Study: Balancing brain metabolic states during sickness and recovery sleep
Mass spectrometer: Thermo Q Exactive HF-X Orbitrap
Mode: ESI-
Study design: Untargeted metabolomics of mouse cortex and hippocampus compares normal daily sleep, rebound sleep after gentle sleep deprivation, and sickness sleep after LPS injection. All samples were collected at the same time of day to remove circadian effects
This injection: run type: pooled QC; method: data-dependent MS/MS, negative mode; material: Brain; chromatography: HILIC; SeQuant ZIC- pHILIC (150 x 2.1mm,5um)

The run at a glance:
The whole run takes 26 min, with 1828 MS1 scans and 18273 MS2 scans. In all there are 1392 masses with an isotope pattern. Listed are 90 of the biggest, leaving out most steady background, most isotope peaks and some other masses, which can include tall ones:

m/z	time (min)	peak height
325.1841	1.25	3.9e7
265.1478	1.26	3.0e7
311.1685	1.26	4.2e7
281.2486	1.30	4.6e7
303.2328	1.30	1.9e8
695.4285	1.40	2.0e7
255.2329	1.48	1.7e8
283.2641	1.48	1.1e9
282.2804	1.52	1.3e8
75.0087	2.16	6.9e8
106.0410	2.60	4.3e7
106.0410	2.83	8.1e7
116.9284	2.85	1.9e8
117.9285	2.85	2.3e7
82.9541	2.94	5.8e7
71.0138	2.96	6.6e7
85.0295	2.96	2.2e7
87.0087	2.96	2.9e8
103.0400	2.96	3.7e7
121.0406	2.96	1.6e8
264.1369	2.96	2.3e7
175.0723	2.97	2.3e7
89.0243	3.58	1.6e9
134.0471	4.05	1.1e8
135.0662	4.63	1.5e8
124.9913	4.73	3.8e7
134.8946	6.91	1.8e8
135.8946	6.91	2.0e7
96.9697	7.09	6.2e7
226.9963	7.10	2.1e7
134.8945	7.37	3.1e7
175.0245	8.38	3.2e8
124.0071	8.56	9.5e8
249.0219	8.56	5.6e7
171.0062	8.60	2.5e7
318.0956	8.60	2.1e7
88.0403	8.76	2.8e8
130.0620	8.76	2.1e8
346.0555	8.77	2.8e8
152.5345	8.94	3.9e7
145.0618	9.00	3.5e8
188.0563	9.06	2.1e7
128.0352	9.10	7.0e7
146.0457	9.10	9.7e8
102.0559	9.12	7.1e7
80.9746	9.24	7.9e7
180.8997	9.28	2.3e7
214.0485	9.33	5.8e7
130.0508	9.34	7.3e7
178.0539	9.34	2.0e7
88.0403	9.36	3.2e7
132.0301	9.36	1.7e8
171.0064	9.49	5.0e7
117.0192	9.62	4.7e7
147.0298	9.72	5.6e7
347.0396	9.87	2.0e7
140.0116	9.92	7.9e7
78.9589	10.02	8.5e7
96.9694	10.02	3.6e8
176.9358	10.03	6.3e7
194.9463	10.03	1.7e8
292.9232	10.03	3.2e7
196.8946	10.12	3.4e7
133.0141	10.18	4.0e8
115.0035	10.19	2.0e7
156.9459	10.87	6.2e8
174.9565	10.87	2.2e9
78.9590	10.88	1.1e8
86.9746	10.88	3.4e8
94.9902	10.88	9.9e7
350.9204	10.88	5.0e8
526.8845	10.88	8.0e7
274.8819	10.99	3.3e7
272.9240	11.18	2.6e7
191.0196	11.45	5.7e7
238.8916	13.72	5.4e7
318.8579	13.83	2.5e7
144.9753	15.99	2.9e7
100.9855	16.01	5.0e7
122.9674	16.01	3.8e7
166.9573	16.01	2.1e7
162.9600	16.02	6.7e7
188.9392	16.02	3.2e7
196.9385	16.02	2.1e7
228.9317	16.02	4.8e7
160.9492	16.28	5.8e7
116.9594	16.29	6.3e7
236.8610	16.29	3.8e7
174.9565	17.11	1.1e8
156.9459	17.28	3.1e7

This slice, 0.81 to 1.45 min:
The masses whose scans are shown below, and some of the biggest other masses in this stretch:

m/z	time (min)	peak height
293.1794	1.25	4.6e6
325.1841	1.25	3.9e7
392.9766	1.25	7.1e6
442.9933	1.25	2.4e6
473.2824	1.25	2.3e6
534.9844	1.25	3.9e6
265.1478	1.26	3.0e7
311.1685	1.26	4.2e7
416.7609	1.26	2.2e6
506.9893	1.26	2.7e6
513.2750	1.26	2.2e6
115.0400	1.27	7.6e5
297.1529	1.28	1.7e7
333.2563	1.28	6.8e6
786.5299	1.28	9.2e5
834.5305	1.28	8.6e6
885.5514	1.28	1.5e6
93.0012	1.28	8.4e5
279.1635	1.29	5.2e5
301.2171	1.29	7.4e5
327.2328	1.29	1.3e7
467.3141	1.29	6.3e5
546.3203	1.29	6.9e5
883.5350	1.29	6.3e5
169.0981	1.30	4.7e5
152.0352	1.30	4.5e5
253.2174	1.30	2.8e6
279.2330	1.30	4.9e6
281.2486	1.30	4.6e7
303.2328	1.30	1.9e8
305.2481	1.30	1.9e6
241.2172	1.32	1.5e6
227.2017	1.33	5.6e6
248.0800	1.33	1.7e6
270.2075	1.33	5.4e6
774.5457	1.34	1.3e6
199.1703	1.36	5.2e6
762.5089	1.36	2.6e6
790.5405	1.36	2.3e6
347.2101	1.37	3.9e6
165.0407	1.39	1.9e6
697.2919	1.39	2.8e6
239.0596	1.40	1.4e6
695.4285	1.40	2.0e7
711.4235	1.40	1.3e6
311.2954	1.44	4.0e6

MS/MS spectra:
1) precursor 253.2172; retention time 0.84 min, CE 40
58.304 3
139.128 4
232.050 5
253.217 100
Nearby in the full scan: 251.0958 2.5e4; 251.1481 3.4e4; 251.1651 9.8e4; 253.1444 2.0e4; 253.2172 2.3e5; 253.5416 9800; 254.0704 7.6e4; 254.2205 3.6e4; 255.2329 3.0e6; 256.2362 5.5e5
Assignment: Composition C16H29O2-; not identified further. A better scan would help confirm this.

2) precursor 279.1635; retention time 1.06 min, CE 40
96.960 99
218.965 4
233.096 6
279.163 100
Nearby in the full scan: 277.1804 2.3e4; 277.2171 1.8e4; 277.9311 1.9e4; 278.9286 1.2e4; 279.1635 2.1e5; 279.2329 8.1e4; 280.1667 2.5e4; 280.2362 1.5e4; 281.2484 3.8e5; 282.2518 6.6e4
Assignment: C13H27O4S-; most likely C13H28O4S as [M-H]-. No structure assigned. Estimated probability 0.78. Likely class: Organic sulfuric acids and derivatives.
Annotated peaks:
  m/z 279.163 precursor
  m/z 96.960 HO4S-

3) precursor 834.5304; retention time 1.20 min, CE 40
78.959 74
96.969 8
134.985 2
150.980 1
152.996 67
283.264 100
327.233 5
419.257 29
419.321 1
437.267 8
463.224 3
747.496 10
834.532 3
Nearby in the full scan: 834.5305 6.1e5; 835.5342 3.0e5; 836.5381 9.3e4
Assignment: The fragments point to phosphatidylserine: PS 18:0_22:6, C46H78NO10P, [M-H]-.
Annotated peaks:
  m/z 834.532 precursor
  m/z 747.496 C43H72O8P- (C3H5NO2 lost)
  m/z 437.267 C21H42O7P-
  m/z 419.257 C21H40O6P-
  m/z 327.233 C22H31O2-
  m/z 283.264 C18H35O2-
  m/z 152.996 C3H6O5P-
  m/z 96.969 H2O4P-
  m/z 78.959 O3P-

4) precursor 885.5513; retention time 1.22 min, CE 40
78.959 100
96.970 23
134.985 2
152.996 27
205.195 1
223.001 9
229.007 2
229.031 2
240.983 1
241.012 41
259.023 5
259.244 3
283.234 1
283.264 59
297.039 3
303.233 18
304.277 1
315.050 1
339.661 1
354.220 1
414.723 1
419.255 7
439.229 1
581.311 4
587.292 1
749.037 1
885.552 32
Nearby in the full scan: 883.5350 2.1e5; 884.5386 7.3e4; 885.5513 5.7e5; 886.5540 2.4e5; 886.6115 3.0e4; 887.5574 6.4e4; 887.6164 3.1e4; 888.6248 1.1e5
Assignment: Fragments are those of a phosphatidylinositol. Mass fits PI 18:0_20:4, C47H83O13P, as [M-H]-.
Annotated peaks:
  m/z 885.552 precursor
  m/z 419.255 C21H40O6P-
  m/z 303.233 C20H31O2-
  m/z 283.264 C18H35O2-
  m/z 241.012 C6H10O8P-
  m/z 223.001 C6H8O7P-
  m/z 152.996 C3H6O5P-
  m/z 96.970 H2O4P-
  m/z 78.959 O3P-

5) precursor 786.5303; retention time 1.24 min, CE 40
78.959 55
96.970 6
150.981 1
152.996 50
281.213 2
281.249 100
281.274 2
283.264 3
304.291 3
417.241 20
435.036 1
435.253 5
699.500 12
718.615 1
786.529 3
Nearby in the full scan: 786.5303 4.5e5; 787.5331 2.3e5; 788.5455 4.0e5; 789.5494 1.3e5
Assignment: Level 3: PS 18:1_18:1 | C42H78NO10P | [M-H]-.
Annotated peaks:
  m/z 786.529 precursor
  m/z 417.241 C21H38O6P-
  m/z 281.249 C18H33O2-
  m/z 152.996 C3H6O5P-
  m/z 96.970 H2O4P-
  m/z 78.959 O3P-

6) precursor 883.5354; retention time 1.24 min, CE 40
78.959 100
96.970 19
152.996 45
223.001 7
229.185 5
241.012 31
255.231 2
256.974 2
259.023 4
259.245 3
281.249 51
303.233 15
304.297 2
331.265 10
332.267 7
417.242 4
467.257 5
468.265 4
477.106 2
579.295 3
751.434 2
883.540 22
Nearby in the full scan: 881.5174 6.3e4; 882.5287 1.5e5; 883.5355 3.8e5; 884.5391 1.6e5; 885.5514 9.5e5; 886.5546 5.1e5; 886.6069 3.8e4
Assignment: phosphatidylinositol; PI 18:1_20:4; C47H81O13P; [M-H]-. Chain lengths come from the fragments; sn-positions and double-bond positions are open.
Annotated peaks:
  m/z 883.540 precursor
  m/z 467.257 C25H40O6P-
  m/z 417.242 C28H33O3-
  m/z 331.265 C22H35O2-
  m/z 303.233 C20H31O2-
  m/z 281.249 C18H33O2-
  m/z 241.012 C6H10O8P-
  m/z 223.001 C6H8O7P-
  m/z 152.996 C3H6O5P-
  m/z 96.970 H2O4P-
  m/z 78.959 O3P-

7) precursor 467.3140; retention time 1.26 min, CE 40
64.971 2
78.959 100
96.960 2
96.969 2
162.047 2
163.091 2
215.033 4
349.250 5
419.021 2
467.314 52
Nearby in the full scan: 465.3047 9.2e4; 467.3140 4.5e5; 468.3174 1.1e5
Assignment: C23H48O7P-; most likely C23H49O7P as [M-H]-. No structure assigned. Estimated probability 0.77.
Annotated peaks:
  m/z 467.314 precursor
  m/z 349.250 C18H38O4P-
  m/z 78.959 O3P-
Chance of each structure for C23H49O7P [M-H]-:
  0.15 CCCCCCCCCCCCCCCCCCOP(=O)(O)OCC(CO)(CO)CO (in silico)
  0.85 something else

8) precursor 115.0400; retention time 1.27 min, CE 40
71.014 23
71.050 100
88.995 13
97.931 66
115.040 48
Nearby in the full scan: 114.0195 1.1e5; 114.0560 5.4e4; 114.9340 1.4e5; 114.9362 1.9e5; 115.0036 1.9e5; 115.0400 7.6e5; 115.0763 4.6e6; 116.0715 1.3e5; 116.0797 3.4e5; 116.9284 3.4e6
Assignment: C5H7O3-; most likely C5H8O3 as [M-H]-. No structure assigned. Estimated probability 0.98.
Annotated peaks:
  m/z 115.040 precursor
  m/z 71.050 C4H7O- (CO2 lost)
  m/z 71.014 C3H3O2- (C2H4O lost)
Chance of each structure for C5H8O3 [M-H]-:
  0.21 Levulinic acid, CC(=O)CCC(=O)O
  0.06 3-Oxopentanoic acid, CCC(=O)CC(=O)O
  0.05 5-oxopentanoate, O=CCCCC(=O)O
  0.68 something else

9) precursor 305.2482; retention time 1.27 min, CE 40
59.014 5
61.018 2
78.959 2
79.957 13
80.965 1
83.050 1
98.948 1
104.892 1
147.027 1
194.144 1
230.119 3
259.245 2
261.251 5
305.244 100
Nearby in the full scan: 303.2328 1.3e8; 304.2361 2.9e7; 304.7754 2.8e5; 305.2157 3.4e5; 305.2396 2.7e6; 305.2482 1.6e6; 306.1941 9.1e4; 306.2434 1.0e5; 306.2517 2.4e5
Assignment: Unknown. The spectrum may be mixed.

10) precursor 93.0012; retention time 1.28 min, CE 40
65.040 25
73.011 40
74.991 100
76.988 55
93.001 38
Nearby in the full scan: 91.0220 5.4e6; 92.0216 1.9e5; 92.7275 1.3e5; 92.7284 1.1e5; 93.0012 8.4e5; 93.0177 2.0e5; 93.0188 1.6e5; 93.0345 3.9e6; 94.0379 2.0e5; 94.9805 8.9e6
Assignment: Tentative composition C2H5O2S-. This ion alone may not settle the call. The spectrum may be mixed.

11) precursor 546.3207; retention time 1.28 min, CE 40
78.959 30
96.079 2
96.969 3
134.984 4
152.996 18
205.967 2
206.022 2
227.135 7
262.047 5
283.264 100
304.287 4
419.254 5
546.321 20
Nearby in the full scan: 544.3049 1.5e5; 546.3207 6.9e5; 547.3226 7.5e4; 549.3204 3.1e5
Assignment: Tentative composition C27H49NO8P-. Estimated probability 0.51.
Annotated peaks:
  m/z 546.321 precursor
  m/z 283.264 C18H35O2-
  m/z 152.996 C3H6O5P-
  m/z 134.984 C3H4O4P-
  m/z 78.959 O3P-

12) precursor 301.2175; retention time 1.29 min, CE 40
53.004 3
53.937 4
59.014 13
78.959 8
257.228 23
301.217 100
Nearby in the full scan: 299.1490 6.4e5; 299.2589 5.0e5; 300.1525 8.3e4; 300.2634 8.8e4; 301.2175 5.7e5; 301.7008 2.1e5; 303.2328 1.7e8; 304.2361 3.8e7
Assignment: Composition C20H29O2-; not identified further. Estimated probability 1.00.
Annotated peaks:
  m/z 301.217 precursor
  m/z 257.228 C19H29- (CO2 lost)
  m/z 59.014 C2H3O2-
  m/z 53.004 C3HO-

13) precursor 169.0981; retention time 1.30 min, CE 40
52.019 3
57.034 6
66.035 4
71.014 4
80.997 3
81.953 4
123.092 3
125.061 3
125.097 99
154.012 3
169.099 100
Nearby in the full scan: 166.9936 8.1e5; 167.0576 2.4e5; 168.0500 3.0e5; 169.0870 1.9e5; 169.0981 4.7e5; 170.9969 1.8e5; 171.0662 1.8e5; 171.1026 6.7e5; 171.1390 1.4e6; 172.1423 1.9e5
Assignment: Composition C8H13N2O2-; not identified further.

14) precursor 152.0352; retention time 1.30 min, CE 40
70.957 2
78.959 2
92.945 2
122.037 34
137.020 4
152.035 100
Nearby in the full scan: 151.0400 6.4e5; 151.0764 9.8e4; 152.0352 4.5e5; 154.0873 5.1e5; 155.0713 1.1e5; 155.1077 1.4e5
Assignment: C7H6NO3-; most likely C7H7NO3 as [M-H]-. No structure assigned.

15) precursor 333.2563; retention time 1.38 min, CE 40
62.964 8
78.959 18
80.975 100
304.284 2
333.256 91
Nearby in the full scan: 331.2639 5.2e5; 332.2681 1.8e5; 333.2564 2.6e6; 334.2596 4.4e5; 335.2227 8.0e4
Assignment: C18H38O3P-; most likely C18H39O3P as [M-H]-. No structure assigned. Estimated probability 0.95.
Annotated peaks:
  m/z 333.256 precursor
  m/z 80.975 H2O3P-
  m/z 78.959 O3P-
Chance of each structure for C18H39O3P [M-H]-:
  0.29 CCCCCCCCCCCCCCCCCCO[PH](=O)O
  0.03 octadecan-3-yl dihydrogen phosphite, CCCCCCCCCCCCCCCC(CC)OP(O)O
  0.03 CC(C)CCCCCCCCCCCCCCCOP(O)O (in silico)
  0.65 something else

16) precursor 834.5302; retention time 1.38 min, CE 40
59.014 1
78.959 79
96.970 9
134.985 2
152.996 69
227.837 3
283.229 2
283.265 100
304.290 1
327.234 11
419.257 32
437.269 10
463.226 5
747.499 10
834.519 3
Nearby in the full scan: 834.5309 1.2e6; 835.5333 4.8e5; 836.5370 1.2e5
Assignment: PS 18:0_22:6, C46H78NO10P, [M-H]-; phosphatidylserine by its class-specific fragments. Chain lengths come from the fragments; sn-positions and double-bond positions are open.
Annotated peaks:
  m/z 834.519 precursor
  m/z 463.226 C25H36O6P-
  m/z 437.269 C28H37O4-
  m/z 419.257 C21H40O6P-
  m/z 327.234 C22H31O2-
  m/z 283.265 C18H35O2-
  m/z 152.996 C3H6O5P-
  m/z 96.970 H2O4P-
  m/z 78.959 O3P-

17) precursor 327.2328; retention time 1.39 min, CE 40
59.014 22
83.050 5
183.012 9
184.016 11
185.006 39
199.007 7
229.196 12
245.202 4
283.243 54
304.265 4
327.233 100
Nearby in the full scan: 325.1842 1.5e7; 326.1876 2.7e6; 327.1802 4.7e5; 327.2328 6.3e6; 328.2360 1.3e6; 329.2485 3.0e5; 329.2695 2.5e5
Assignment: Comes out with scan 16, whose fragments include this mass, so it may be a piece broken off in the ion source. From this scan alone: Composition C22H31O2-; not identified further. May be an in-source fragment. Estimated probability 1.00.
Annotated peaks:
  m/z 327.233 precursor
  m/z 283.243 C21H31- (CO2 lost)
  m/z 229.196 C17H25- (C5H6O2 lost)
  m/z 83.050 C5H7O-
  m/z 59.014 C2H3O2-

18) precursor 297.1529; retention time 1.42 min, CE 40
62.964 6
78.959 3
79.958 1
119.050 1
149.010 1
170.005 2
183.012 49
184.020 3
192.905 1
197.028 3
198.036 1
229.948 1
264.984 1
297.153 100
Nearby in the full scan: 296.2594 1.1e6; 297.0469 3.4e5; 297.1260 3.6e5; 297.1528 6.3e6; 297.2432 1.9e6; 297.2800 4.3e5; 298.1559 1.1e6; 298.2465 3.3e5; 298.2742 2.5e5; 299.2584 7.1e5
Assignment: C16H25O3S-; most likely C16H26O3S as [M-H]-. No structure assigned. Estimated probability 0.98.
Annotated peaks:
  m/z 297.153 precursor
  m/z 197.028 C9H9O3S-
  m/z 183.012 C8H7O3S-
Chance of each structure for C16H26O3S [M-H]-:
  0.19 4-decan-3-ylbenzenesulfonic acid, CCCCCCCC(CC)c1ccc(S(=O)(=O)O)cc1
  0.07 4-decan-2-ylbenzenesulfonic acid, CCCCCCCCC(C)c1ccc(S(=O)(=O)O)cc1
  0.05 4-decylbenzenesulfonic acid, CCCCCCCCCCc1ccc(S(=O)(=O)O)cc1
  0.04 4-decan-5-ylbenzenesulfonic acid, CCCCCC(CCCC)c1ccc(S(=O)(=O)O)cc1
  0.04 C10-LAS, CCCCCCC(CCC)c1ccc(S(=O)(=O)O)cc1
  0.61 something else

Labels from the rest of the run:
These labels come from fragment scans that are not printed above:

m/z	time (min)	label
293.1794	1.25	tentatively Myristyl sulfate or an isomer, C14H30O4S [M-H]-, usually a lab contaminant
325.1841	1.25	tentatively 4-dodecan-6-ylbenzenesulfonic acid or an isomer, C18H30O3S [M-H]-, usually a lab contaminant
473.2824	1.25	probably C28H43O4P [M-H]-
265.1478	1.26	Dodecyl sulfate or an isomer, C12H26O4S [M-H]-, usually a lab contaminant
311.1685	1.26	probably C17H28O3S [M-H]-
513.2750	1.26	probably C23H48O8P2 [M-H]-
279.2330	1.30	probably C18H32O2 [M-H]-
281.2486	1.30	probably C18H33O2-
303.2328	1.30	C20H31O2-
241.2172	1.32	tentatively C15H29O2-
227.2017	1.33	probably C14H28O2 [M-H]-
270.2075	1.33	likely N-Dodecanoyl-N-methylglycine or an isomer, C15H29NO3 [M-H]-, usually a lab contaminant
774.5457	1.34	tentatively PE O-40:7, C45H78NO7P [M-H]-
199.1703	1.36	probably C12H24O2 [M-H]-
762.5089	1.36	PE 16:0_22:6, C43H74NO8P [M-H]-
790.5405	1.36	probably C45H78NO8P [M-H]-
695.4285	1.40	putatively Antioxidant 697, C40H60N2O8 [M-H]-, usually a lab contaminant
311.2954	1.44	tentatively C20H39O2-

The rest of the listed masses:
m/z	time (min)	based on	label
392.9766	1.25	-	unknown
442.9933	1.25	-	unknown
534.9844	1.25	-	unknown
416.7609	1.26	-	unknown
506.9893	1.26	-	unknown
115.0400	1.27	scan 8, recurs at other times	probably C5H8O3 [M-H]- (perhaps background, or a peak's tail)
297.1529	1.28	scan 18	probably C16H26O3S [M-H]-
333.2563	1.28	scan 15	probably C18H39O3P [M-H]-
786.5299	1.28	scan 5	PS 18:1_18:1, C42H78NO10P [M-H]-
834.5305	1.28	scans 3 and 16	PS 18:0_22:6, C46H78NO10P [M-H]-
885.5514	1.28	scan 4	PI 18:0_20:4, C47H83O13P [M-H]-
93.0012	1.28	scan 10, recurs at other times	tentatively C2H5O2S- (the spectrum may be mixed) (perhaps background, or a peak's tail)
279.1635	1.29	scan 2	probably C13H28O4S [M-H]-
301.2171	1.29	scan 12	C20H29O2-
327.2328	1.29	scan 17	C22H31O2-
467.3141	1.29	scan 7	probably C23H49O7P [M-H]-
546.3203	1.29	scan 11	tentatively C27H49NO8P-
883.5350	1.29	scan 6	PI 18:1_20:4, C47H81O13P [M-H]-
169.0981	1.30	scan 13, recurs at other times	probably C8H13N2O2- (perhaps background, or a peak's tail)
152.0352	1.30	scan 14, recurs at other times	probably C7H7NO3 [M-H]- (perhaps background, or a peak's tail)
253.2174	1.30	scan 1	probably C16H29O2-
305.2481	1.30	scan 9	unknown
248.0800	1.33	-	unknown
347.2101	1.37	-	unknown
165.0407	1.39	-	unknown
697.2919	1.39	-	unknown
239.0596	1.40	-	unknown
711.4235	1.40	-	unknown